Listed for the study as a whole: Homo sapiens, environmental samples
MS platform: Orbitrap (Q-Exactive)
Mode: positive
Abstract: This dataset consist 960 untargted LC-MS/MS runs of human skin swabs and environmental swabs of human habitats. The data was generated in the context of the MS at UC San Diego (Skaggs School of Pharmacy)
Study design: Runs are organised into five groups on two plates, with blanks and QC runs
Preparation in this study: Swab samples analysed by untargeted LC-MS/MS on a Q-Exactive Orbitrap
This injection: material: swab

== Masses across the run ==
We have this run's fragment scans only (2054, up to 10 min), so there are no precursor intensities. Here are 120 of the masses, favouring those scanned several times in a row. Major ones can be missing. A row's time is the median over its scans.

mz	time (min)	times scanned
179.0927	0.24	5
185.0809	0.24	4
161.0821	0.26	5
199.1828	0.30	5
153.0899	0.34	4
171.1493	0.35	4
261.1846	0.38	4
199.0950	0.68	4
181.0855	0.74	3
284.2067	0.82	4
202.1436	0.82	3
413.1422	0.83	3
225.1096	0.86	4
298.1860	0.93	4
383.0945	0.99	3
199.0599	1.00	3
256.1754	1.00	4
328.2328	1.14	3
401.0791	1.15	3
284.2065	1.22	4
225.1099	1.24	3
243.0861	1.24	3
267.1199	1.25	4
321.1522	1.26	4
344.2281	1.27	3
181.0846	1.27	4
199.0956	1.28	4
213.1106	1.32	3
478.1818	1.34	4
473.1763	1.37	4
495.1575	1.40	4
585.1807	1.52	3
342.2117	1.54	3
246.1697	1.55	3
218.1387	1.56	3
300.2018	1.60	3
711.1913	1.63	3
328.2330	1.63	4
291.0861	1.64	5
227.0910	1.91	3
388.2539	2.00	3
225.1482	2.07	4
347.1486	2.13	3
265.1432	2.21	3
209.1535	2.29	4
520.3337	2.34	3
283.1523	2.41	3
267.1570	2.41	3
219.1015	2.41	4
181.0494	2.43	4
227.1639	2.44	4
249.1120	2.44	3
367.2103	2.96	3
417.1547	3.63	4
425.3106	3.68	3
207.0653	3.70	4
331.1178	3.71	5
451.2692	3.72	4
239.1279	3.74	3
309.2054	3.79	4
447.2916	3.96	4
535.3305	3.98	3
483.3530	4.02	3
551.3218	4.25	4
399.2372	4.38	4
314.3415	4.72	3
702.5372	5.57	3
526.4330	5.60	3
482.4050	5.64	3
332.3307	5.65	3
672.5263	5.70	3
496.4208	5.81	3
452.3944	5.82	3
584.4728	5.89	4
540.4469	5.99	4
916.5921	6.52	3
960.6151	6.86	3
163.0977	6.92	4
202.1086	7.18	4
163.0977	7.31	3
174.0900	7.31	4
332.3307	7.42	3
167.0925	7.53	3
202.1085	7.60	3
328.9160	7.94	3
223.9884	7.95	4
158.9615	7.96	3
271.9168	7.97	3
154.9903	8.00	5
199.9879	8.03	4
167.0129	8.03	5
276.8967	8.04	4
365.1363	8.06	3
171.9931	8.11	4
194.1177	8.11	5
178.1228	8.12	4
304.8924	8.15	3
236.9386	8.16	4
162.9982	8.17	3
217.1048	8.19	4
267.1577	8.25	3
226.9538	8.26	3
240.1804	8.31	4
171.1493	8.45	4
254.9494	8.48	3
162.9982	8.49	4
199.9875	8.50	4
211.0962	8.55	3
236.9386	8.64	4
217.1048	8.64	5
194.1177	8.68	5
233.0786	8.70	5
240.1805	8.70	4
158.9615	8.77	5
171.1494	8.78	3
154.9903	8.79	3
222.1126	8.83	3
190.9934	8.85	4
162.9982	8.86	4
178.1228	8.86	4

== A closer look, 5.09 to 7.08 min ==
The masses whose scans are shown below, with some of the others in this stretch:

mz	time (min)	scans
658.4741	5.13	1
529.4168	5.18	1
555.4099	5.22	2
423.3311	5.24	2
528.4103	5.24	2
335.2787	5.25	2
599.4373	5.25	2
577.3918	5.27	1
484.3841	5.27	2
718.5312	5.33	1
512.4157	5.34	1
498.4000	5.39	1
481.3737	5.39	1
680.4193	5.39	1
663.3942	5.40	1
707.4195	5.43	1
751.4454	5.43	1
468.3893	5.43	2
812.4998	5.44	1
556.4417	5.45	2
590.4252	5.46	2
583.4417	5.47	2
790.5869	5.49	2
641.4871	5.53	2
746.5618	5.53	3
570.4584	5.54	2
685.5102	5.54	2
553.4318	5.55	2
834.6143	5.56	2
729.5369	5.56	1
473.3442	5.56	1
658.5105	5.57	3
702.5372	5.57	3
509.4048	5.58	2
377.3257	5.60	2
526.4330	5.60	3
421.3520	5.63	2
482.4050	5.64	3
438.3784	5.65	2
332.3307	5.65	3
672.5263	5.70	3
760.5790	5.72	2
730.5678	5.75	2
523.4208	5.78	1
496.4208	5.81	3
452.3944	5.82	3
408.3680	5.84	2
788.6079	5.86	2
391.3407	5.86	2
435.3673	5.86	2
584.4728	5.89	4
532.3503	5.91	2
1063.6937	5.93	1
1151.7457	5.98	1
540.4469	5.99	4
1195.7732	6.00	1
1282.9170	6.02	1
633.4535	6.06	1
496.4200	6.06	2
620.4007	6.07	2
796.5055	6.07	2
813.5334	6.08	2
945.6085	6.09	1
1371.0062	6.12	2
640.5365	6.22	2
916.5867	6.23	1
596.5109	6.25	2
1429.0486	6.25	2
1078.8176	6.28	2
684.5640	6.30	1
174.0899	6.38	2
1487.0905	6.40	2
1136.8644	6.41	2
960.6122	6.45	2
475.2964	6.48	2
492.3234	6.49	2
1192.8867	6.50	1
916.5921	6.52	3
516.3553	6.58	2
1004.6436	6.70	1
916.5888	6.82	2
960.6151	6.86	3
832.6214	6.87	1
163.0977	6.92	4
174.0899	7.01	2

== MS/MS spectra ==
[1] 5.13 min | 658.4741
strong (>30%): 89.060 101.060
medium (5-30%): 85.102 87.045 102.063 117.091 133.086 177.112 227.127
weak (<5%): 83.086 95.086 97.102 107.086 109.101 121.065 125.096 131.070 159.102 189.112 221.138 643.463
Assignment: Ion C32H68NO12+, likely [M+NH4]+ of C32H64O12; structure open. This scan alone may not settle the call.
Peak formulas, by exact mass: 227.127 C12H19O4+; 177.112 C8H17O4+; 117.091 C6H13O2+; 101.060 C5H9O2+; 89.060 C4H9O2+; 87.045 C4H7O2+; 85.102 C6H13+

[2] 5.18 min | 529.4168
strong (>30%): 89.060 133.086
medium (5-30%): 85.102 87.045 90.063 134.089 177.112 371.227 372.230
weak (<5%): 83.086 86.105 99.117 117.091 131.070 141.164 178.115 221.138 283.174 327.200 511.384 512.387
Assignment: Low-mass fragments fit 89.060 C4H9O2+, 87.045 C4H7O2+, 85.102 C6H13+. Often a marker: 89.060 (polyethylene glycol unit); isomers are possible.

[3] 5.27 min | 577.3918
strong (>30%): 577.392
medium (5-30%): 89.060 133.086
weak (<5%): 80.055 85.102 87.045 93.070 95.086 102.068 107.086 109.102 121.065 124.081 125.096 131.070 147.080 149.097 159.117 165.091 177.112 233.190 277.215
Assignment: Ranked ion formulas (unconfirmed): C30H57O10+, score 0.22. Low-mass fragments fit 159.117 C12H15+, 149.097 C10H13O+, 131.070 C6H11O3+, 125.096 C8H13O+, 121.065 C8H9O+, 95.086 C7H11+, 93.070 C7H9+, 89.060 C4H9O2+, 87.045 C4H7O2+, 85.102 C6H13+. Often a marker: 89.060 (polyethylene glycol unit); isomers are possible.

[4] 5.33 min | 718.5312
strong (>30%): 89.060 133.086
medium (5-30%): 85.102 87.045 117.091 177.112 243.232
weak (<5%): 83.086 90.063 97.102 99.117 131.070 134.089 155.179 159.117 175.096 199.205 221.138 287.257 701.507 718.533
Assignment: Ion C35H76NO13+, likely [M+NH4]+ of C35H72O13; structure open. Likely class: Organooxygen compounds.
Peak formulas, by exact mass: 718.533 precursor; 287.257 C17H35O3+; 243.232 C15H31O2+; 177.112 C8H17O4+; 159.117 C12H15+; 117.091 C6H13O2+; 89.060 C4H9O2+; 87.045 C4H7O2+; 85.102 C6H13+
Possible structures for C35H72O13 [M+NH4]+ (probability): 48% CCCCCCCCCCCOCCOCCOCCOCCOCCOCCOCCOCCOCCOCCOCCOCCO; 52% something else

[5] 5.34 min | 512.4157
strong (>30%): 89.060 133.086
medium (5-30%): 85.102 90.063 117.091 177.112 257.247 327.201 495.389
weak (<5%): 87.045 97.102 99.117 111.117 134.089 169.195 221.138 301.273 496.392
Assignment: Composition C26H58NO8+; not identified further. Likely class: Organooxygen compounds.
Peak formulas, by exact mass: 495.389 C26H55O8+ (loss of NH3); 327.201 C14H31O8+; 257.247 C16H33O2+; 177.112 C8H17O4+; 117.091 C6H13O2+; 97.102 C7H13+; 89.060 C4H9O2+; 87.045 C4H7O2+; 85.102 C6H13+

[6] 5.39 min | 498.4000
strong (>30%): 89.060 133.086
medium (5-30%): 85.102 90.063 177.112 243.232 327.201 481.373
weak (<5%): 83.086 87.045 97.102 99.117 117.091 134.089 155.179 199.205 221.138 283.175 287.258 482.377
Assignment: Tentatively CCCCCCCCCCCOCCOCCOCCOCCOCCOCCOCCO or a related isomer (C25H52O8, [M+NH4]+). Likely class: Organooxygen compounds.
Peak formulas, by exact mass: 481.373 C25H53O8+ (loss of NH3); 327.201 C14H31O8+; 243.232 C15H31O2+; 177.112 C8H17O4+; 117.091 C6H13O2+; 89.060 C4H9O2+; 87.045 C4H7O2+; 85.102 C6H13+

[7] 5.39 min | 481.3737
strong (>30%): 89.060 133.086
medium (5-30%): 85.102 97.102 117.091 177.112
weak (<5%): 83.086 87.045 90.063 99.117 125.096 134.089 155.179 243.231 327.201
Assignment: Appears at about the same time as scan 6, and together they fit one molecule, C25H52O8, as [M+NH4]+ there and [M+H]+ here. So this ion is probably C25H53O8+.
Peak formulas, by exact mass: 177.112 C8H17O4+; 117.091 C6H13O2+; 97.102 C7H13+; 89.060 C4H9O2+; 87.045 C4H7O2+; 85.102 C6H13+

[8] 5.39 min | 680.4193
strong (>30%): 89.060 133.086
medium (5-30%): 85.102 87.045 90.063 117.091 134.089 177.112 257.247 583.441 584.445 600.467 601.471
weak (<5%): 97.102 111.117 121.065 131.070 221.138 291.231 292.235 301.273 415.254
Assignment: Low-mass fragments fit 117.091 C6H13O2+, 89.060 C4H9O2+, 87.045 C4H7O2+, 85.102 C6H13+. Often a marker: 89.060 (polyethylene glycol unit); isomers are possible.

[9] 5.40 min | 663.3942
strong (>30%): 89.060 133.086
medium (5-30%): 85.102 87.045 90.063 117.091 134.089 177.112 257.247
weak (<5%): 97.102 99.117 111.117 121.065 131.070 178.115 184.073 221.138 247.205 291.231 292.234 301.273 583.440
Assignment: Best ion formula, uncertain: C30H63O13S+. Another ion of the same compound would help confirm this.
Peak formulas, by exact mass: 257.247 C16H33O2+; 177.112 C8H17O4+; 117.091 C6H13O2+; 89.060 C4H9O2+; 87.045 C4H7O2+; 85.102 C6H13+

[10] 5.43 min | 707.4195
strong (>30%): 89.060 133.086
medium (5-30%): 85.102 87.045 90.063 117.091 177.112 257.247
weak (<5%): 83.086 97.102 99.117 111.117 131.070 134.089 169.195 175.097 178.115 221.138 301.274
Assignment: Ranked ion formulas (unconfirmed): C35H63O14+, score 0.38. Low-mass fragments fit 117.091 C6H13O2+, 89.060 C4H9O2+, 87.045 C4H7O2+, 85.102 C6H13+. Often a marker: 89.060 (polyethylene glycol unit); isomers are possible.

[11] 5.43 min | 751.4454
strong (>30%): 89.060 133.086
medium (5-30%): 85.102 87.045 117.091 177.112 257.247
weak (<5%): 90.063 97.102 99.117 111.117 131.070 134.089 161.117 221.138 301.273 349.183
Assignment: Tentatively CCCCCCCCCCCCOCCOCCOCCOCCOCCOCCOCCOCCOCCOCCOCCOS(=O)(=O)O or a related isomer (C34H70O15S, [M+H]+).
Peak formulas, by exact mass: 257.247 C16H33O2+; 177.112 C8H17O4+; 117.091 C6H13O2+; 89.060 C4H9O2+; 87.045 C4H7O2+; 85.102 C6H13+
Possible structures for C34H70O15S [M+H]+ (probability): 38% CCCCCCCCCCCCOCCOCCOCCOCCOCCOCCOCCOCCOCCOCCOCCOS(=O)(=O)O; 62% something else

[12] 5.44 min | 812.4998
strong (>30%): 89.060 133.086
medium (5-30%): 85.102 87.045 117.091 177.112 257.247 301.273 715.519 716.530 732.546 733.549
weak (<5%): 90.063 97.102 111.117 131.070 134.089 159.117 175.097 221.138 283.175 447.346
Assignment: Tentatively CCCCCCCCCCCCOCCOCCOCCOCCOCCOCCOCCOCCOCCOCCOCCOCCOS(=O)(=O)O or a related isomer (C36H74O16S, [M+NH4]+).
Peak formulas, by exact mass: 715.519 C36H75O13+ (loss of H3NO3S); 301.273 C18H37O3+; 257.247 C16H33O2+; 177.112 C8H17O4+; 117.091 C6H13O2+; 97.102 C7H13+; 89.060 C4H9O2+; 87.045 C4H7O2+; 85.102 C6H13+

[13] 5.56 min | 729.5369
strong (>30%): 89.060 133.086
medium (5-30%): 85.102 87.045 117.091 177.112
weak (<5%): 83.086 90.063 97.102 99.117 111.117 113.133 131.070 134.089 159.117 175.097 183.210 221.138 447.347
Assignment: Composition C37H77O13+; not identified further. Likely class: Organooxygen compounds.
Peak formulas, by exact mass: 177.112 C8H17O4+; 117.091 C6H13O2+; 89.060 C4H9O2+; 87.045 C4H7O2+; 85.102 C6H13+

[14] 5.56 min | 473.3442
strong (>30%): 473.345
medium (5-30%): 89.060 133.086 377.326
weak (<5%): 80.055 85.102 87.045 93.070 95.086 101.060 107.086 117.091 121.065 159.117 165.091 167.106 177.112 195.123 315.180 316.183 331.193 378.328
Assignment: Ion C24H50NaO7+, likely [M+Na]+ of C24H50O7; structure open. Likely class: Organooxygen compounds. Another ion of the same compound would help confirm this.
Peak formulas, by exact mass: 473.345 precursor; 377.326 C21H45O5+ (loss of C3H5NaO2); 195.123 C8H19O5+; 167.106 C10H15O2+; 165.091 C10H13O2+; 159.117 C12H15+; 121.065 C8H9O+; 117.091 C6H13O2+; 107.086 C8H11+; 101.060 C5H9O2+; 95.086 C7H11+; 93.070 C7H9+; 87.045 C4H7O2+; 85.102 C6H13+

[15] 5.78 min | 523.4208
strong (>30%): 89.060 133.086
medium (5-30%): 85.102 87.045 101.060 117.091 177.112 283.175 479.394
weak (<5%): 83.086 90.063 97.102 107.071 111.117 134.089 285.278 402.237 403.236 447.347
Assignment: Ion C28H59O8+, likely [M+H]+ of C28H58O8; structure open. Likely class: Organooxygen compounds.
Peak formulas, by exact mass: 479.394 C26H55O7+ (loss of C2H4O); 283.175 C12H27O7+; 117.091 C6H13O2+; 101.060 C5H9O2+; 97.102 C7H13+; 87.045 C4H7O2+; 85.102 C6H13+; 83.086 C6H11+
Possible structures for C28H58O8 [M+H]+ (probability): 47% CCCCCCCCCCCCCCOCCOCCOCCOCCOCCOCCOCCO; 53% something else

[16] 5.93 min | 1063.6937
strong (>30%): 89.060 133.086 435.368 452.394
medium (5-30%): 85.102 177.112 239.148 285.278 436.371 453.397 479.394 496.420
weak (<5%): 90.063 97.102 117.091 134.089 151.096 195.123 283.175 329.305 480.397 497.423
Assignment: Low-mass fragments fit 89.060 C4H9O2+, 85.102 C6H13+. Often a marker: 89.060 (polyethylene glycol unit); isomers are possible.

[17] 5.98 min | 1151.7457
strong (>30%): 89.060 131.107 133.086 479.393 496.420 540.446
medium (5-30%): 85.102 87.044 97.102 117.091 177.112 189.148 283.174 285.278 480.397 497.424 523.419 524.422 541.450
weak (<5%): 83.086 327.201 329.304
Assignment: Low-mass fragments fit 131.107 C7H15O2+, 117.091 C6H13O2+, 97.102 C7H13+, 89.060 C4H9O2+, 87.044 C4H7O2+, 85.102 C6H13+. Often a marker: 89.060 (polyethylene glycol unit); isomers are possible.

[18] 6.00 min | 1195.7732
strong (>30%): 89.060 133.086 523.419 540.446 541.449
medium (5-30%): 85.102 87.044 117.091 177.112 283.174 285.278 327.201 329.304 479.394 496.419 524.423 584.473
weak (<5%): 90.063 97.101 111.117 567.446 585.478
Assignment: Low-mass fragments fit 117.091 C6H13O2+, 89.060 C4H9O2+, 87.044 C4H7O2+, 85.102 C6H13+. Often a marker: 89.060 (polyethylene glycol unit); isomers are possible.

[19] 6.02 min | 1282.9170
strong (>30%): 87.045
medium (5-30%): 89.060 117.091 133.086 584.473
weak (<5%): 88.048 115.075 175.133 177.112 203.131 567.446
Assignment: Best ion formula, uncertain: C64H132NO23+. Another ion of the same compound would help confirm this.
Peak formulas, by exact mass: 117.091 C6H13O2+; 89.060 C4H9O2+; 87.045 C4H7O2+

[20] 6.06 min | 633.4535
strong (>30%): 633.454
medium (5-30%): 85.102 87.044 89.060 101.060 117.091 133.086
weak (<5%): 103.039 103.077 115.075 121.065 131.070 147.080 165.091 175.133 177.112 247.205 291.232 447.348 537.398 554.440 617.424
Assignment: Ion C32H66NaO10+, likely [M+Na]+ of C32H66O10; structure open. Likely class: Organooxygen compounds. Another ion of the same compound would help confirm this.
Peak formulas, by exact mass: 633.454 precursor; 617.424 C31H62NaO10+ (loss of CH4); 537.398 C28H57O9+ (loss of C4H9NaO); 291.232 C19H31O2+; 247.205 C17H27O+; 177.112 C8H17O4+; 175.133 C9H19O3+; 165.091 C10H13O2+; 147.080 C10H11O+; 131.070 C6H11O3+; 121.065 C8H9O+; 117.091 C6H13O2+; 115.075 C6H11O2+; 103.039 C4H7O3+; 101.060 C5H9O2+; 89.060 C4H9O2+; 87.044 C4H7O2+; 85.102 C6H13+

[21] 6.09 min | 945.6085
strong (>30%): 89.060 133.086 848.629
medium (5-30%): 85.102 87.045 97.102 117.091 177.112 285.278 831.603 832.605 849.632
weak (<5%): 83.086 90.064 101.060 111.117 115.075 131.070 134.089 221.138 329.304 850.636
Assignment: Low-mass fragments fit 117.091 C6H13O2+, 97.102 C7H13+, 89.060 C4H9O2+, 87.045 C4H7O2+, 85.102 C6H13+. Often a marker: 89.060 (polyethylene glycol unit); isomers are possible.

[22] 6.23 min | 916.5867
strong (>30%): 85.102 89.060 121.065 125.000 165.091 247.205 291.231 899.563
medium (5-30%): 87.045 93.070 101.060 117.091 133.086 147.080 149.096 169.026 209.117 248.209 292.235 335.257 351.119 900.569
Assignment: Ion C48H87NO13P+, likely [M+NH4]+ of C48H83O13P; structure open.
Peak formulas, by exact mass: 900.569 C48H85O13P+•; 899.563 C48H84O13P+ (loss of NH3); 351.119 C14H24O8P+; 335.257 C21H35O3+; 291.231 C19H31O2+; 247.205 C17H27O+; 209.117 C12H17O3+; 169.026 C4H10O5P+; 165.091 C10H13O2+; 149.096 C10H13O+; 147.080 C10H11O+; 125.000 C2H6O4P+; 121.065 C8H9O+; 117.091 C6H13O2+; 101.060 C5H9O2+; 93.070 C7H9+; 87.045 C4H7O2+; 85.102 C6H13+
Possible structures for C48H83O13P [M+NH4]+ (probability): 10% CCCCCCCCCc1ccc(OCCOCCOCCOCCOCCOP(=O)(O)OCCOCCOCCOCCOc2ccc(CCCCCCCCC)cc2)cc1 (in silico); 90% something else

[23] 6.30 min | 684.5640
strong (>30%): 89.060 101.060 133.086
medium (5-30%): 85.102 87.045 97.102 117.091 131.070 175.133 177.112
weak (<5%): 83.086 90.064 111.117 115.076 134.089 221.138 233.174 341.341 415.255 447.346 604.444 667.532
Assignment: Level 3: related to the [M+NH4]+ ion of Polidocanol, CCCCCCCCCCCCOCCOCCOCCOCCOCCOCCOCCOCCOCCO, with +C6H12 (+84.0939 Da). Ion C36H78NO10+, neutral C36H74O10. The link is tentative.
Peak formulas, by exact mass: 415.255 C18H39O10+; 341.341 C22H45O2+; 131.070 C6H11O3+; 117.091 C6H13O2+; 111.117 C8H15+; 97.102 C7H13+; 87.045 C4H7O2+; 85.102 C6H13+; 83.086 C6H11+

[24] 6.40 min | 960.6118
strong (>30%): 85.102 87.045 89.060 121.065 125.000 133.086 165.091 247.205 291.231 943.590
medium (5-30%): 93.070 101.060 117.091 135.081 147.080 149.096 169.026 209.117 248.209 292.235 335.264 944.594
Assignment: Low-mass fragments fit 149.096 C10H13O+, 135.081 C9H11O+, 121.065 C8H9O+, 117.091 C6H13O2+, 101.060 C5H9O2+, 93.070 C7H9+, 89.060 C4H9O2+, 87.045 C4H7O2+, 85.102 C6H13+. Often a marker: 89.060 (polyethylene glycol unit); isomers are possible.

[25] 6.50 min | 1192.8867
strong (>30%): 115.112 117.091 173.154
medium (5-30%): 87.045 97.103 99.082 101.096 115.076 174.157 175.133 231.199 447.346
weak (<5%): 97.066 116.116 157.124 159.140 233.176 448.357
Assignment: Low-mass fragments fit 117.091 C6H13O2+, 115.112 C7H15O+, 115.076 C6H11O2+, 101.096 C6H13O+.

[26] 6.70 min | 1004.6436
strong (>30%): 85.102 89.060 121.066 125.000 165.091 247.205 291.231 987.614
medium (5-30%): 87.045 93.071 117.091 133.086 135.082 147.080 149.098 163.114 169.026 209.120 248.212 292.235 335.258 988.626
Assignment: Low-mass fragments fit 117.091 C6H13O2+, 89.060 C4H9O2+, 87.045 C4H7O2+, 85.102 C6H13+. Often a marker: 89.060 (polyethylene glycol unit); isomers are possible.

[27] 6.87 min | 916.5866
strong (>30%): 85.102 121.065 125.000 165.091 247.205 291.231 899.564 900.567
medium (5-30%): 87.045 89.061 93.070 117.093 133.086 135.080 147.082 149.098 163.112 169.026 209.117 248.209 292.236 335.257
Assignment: Ion C48H87NO13P+, likely [M+NH4]+ of C48H83O13P; structure open.
Peak formulas, by exact mass: 899.564 C48H84O13P+ (loss of NH3); 335.257 C21H35O3+; 291.231 C19H31O2+; 247.205 C17H27O+; 209.117 C12H17O3+; 169.026 C4H10O5P+; 165.091 C10H13O2+; 163.112 C11H15O+; 135.080 C9H11O+; 125.000 C2H6O4P+; 121.065 C8H9O+; 93.070 C7H9+; 87.045 C4H7O2+; 85.102 C6H13+
Possible structures for C48H83O13P [M+NH4]+ (probability): 10% CCCCCCCCCc1ccc(OCCOCCOCCOCCOCCOP(=O)(O)OCCOCCOCCOCCOc2ccc(CCCCCCCCC)cc2)cc1 (in silico); 90% something else

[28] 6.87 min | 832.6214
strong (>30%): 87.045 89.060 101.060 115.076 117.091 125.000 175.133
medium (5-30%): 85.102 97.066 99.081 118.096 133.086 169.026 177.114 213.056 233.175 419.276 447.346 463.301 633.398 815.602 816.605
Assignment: Low-mass fragments fit 117.091 C6H13O2+, 115.076 C6H11O2+, 101.060 C5H9O2+, 99.081 C6H11O+, 89.060 C4H9O2+, 87.045 C4H7O2+, 85.102 C6H13+. Often a marker: 89.060 (polyethylene glycol unit); isomers are possible.

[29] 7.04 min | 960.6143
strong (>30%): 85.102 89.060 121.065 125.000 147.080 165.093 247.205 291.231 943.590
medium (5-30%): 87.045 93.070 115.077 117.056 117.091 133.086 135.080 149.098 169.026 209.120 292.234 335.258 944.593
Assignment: Mass differences fit NH3 to 943.590. Low-mass fragments fit 135.080 C9H11O+, 121.065 C8H9O+, 117.091 C6H13O2+, 93.070 C7H9+, 89.060 C4H9O2+, 85.102 C6H13+. Often a marker: 89.060 (polyethylene glycol unit); isomers are possible.

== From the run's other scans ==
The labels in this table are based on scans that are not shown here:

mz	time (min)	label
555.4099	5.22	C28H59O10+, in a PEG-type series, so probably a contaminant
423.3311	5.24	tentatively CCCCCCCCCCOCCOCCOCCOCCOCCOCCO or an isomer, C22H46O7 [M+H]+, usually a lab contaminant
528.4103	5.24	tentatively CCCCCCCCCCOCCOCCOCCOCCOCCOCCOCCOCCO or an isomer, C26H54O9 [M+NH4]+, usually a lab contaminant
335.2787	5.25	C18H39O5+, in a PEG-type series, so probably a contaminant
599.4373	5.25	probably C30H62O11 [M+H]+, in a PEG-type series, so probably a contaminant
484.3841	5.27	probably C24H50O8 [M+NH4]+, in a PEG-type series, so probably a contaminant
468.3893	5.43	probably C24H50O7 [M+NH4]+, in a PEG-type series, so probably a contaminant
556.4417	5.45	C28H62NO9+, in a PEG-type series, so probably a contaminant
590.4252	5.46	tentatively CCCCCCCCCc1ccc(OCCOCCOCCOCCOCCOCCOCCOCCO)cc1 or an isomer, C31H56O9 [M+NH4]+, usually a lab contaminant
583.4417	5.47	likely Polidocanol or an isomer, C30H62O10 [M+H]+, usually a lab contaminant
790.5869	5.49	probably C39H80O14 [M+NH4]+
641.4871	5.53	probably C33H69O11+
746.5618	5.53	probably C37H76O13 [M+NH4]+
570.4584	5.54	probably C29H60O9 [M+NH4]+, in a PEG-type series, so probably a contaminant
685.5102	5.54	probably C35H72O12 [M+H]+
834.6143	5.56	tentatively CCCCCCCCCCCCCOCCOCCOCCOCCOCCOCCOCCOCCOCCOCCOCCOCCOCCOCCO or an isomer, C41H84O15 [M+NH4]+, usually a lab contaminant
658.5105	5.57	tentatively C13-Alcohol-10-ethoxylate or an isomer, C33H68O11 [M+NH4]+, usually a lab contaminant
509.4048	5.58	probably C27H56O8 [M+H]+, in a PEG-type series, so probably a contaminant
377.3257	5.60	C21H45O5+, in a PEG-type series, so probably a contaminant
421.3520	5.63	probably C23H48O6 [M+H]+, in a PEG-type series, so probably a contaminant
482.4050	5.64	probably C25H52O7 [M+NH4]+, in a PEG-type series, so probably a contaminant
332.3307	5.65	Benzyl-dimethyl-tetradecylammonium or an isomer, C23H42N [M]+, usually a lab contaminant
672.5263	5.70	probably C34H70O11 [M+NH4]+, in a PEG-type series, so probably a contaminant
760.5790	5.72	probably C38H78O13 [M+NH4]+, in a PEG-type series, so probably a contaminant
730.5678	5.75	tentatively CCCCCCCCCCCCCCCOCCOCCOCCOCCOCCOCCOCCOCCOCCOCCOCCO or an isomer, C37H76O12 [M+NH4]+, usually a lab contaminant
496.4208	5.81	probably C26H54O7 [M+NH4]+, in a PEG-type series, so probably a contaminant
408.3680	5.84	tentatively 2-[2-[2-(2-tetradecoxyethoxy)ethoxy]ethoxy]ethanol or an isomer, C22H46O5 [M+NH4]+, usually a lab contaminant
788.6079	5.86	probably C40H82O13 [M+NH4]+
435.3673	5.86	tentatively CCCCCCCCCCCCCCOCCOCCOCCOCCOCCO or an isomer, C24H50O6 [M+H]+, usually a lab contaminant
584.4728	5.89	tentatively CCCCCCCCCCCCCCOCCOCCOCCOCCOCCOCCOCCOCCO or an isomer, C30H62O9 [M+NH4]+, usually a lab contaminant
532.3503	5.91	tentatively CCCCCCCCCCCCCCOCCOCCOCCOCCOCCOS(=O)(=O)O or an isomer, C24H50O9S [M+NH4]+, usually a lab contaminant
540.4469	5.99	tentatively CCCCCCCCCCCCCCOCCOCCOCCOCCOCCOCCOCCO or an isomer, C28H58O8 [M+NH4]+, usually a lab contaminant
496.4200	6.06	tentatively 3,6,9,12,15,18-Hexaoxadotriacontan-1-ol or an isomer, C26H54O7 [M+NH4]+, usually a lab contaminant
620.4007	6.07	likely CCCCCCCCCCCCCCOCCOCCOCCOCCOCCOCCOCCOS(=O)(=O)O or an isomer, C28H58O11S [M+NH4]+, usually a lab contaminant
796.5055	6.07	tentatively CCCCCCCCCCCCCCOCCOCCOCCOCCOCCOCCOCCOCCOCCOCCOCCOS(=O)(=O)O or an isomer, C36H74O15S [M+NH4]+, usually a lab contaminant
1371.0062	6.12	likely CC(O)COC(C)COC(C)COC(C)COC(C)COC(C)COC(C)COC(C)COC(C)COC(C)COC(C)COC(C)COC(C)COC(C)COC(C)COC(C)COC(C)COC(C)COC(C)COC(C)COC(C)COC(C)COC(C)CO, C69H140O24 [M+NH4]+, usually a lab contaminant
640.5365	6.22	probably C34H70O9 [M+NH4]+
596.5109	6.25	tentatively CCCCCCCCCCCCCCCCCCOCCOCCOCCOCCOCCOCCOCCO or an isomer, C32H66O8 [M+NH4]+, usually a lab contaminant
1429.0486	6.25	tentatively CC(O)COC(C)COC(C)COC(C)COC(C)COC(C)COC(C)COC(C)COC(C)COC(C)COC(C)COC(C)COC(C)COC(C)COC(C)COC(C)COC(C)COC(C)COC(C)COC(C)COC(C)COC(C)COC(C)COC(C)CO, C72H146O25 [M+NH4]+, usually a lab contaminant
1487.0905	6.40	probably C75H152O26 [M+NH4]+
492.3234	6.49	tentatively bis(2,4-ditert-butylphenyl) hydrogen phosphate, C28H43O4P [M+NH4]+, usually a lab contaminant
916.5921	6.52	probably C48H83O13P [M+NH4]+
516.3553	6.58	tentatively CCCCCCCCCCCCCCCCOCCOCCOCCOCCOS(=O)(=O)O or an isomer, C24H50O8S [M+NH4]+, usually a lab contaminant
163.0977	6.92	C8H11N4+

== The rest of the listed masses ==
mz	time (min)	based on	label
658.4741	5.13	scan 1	probably C32H64O12 [M+NH4]+
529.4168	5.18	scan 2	unknown
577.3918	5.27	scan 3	unknown
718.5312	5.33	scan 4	probably C35H72O13 [M+NH4]+, in a PEG-type series, so probably a contaminant
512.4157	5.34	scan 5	C26H58NO8+, in a PEG-type series, so probably a contaminant
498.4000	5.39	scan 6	tentatively CCCCCCCCCCCOCCOCCOCCOCCOCCOCCOCCO or an isomer, C25H52O8 [M+NH4]+, usually a lab contaminant
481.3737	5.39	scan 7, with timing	probably [M+H]+ of the molecule that gives 498.4000 (tentatively CCCCCCCCCCCOCCOCCOCCOCCOCCOCCOCCO or an isomer), usually a lab contaminant
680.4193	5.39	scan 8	unknown
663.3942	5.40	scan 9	tentatively C30H63O13S+
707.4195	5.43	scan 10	unknown
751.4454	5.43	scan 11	tentatively CCCCCCCCCCCCOCCOCCOCCOCCOCCOCCOCCOCCOCCOCCOCCOS(=O)(=O)O or an isomer, C34H70O15S [M+H]+, usually a lab contaminant
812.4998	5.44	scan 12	tentatively CCCCCCCCCCCCOCCOCCOCCOCCOCCOCCOCCOCCOCCOCCOCCOCCOS(=O)(=O)O or an isomer, C36H74O16S [M+NH4]+, usually a lab contaminant
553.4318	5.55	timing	probably [M+H]+ of the molecule that gives 570.4584 (C29H60O9), in a PEG-type series, so probably a contaminant
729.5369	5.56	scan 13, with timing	probably [M+H]+ of the molecule that gives 746.5618 (C37H76O13)
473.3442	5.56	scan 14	probably C24H50O7 [M+Na]+
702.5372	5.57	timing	probably [M+NH4]+ of the molecule that gives 685.5102 (C35H72O12)
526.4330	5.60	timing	probably [M+NH4]+ of the molecule that gives 509.4048 (C27H56O8), in a PEG-type series, so probably a contaminant
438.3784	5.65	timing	probably [M+NH4]+ of the molecule that gives 421.3520 (C23H48O6), in a PEG-type series, so probably a contaminant
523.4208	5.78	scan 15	probably C28H58O8 [M+H]+
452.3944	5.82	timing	probably [M+NH4]+ of the molecule that gives 435.3673 (tentatively CCCCCCCCCCCCCCOCCOCCOCCOCCOCCO or an isomer), usually a lab contaminant
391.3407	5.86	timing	probably [M+H]+ of the molecule that gives 408.3680 (C22H46O5), usually a lab contaminant
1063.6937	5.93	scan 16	unknown
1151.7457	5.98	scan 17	unknown
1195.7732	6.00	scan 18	unknown
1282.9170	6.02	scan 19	tentatively C64H132NO23+
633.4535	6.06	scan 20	probably C32H66O10 [M+Na]+
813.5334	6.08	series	probably an ethoxylated polymer, one of a series with steps of C2H4O
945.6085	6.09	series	probably an ethoxylated polymer, one of a series with steps of C2H4O
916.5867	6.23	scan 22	probably C48H83O13P [M+NH4]+
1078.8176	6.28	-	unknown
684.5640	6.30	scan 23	probably C36H74O10 [M+NH4]+
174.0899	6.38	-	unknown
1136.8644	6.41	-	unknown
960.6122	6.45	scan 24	unknown
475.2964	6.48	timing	probably [M+H]+ of the molecule that gives 492.3234 (C28H43O4P), usually a lab contaminant
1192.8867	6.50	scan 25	unknown
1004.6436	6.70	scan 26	unknown
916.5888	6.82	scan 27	probably C48H83O13P [M+NH4]+
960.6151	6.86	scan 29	unknown
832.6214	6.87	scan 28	unknown
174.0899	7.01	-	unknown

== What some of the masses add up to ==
- At 5.39 min, 2 masses probably come from one molecule, tentatively CCCCCCCCCCCOCCOCCOCCOCCOCCOCCOCCO or an isomer (C25H52O8), usually a lab contaminant: 498.4000 [M+NH4]+ and 481.3737 [M+H]+.
- At 5.53 min, 2 masses probably come from one molecule, C37H76O13: 746.5618 [M+NH4]+ and 729.5369 [M+H]+.
- At 5.54 min, 2 masses probably come from one molecule, C29H60O9, in a PEG-type series, so probably a contaminant: 570.4584 [M+NH4]+ and 553.4318 [M+H]+.
- At 5.54 min, 2 masses probably come from one molecule, C35H72O12: 685.5102 [M+H]+ and 702.5372 [M+NH4]+.
- At 5.58 min, 2 masses probably come from one molecule, C27H56O8, in a PEG-type series, so probably a contaminant: 509.4048 [M+H]+ and 526.4330 [M+NH4]+.
- At 5.63 min, 2 masses probably come from one molecule, C23H48O6, in a PEG-type series, so probably a contaminant: 421.3520 [M+H]+ and 438.3784 [M+NH4]+.
- At 5.84 min, 2 masses probably come from one molecule, tentatively 2-[2-[2-(2-tetradecoxyethoxy)ethoxy]ethoxy]ethanol or an isomer (C22H46O5), usually a lab contaminant: 408.3680 [M+NH4]+ and 391.3407 [M+H]+.
- At 5.86 min, 2 masses probably come from one molecule, tentatively CCCCCCCCCCCCCCOCCOCCOCCOCCOCCO or an isomer (C24H50O6), usually a lab contaminant: 435.3673 [M+H]+ and 452.3944 [M+NH4]+.
- At 6.49 min, 2 masses probably come from one molecule, tentatively bis(2,4-ditert-butylphenyl) hydrogen phosphate (C28H43O4P), usually a lab contaminant: 492.3234 [M+NH4]+ and 475.2964 [M+H]+.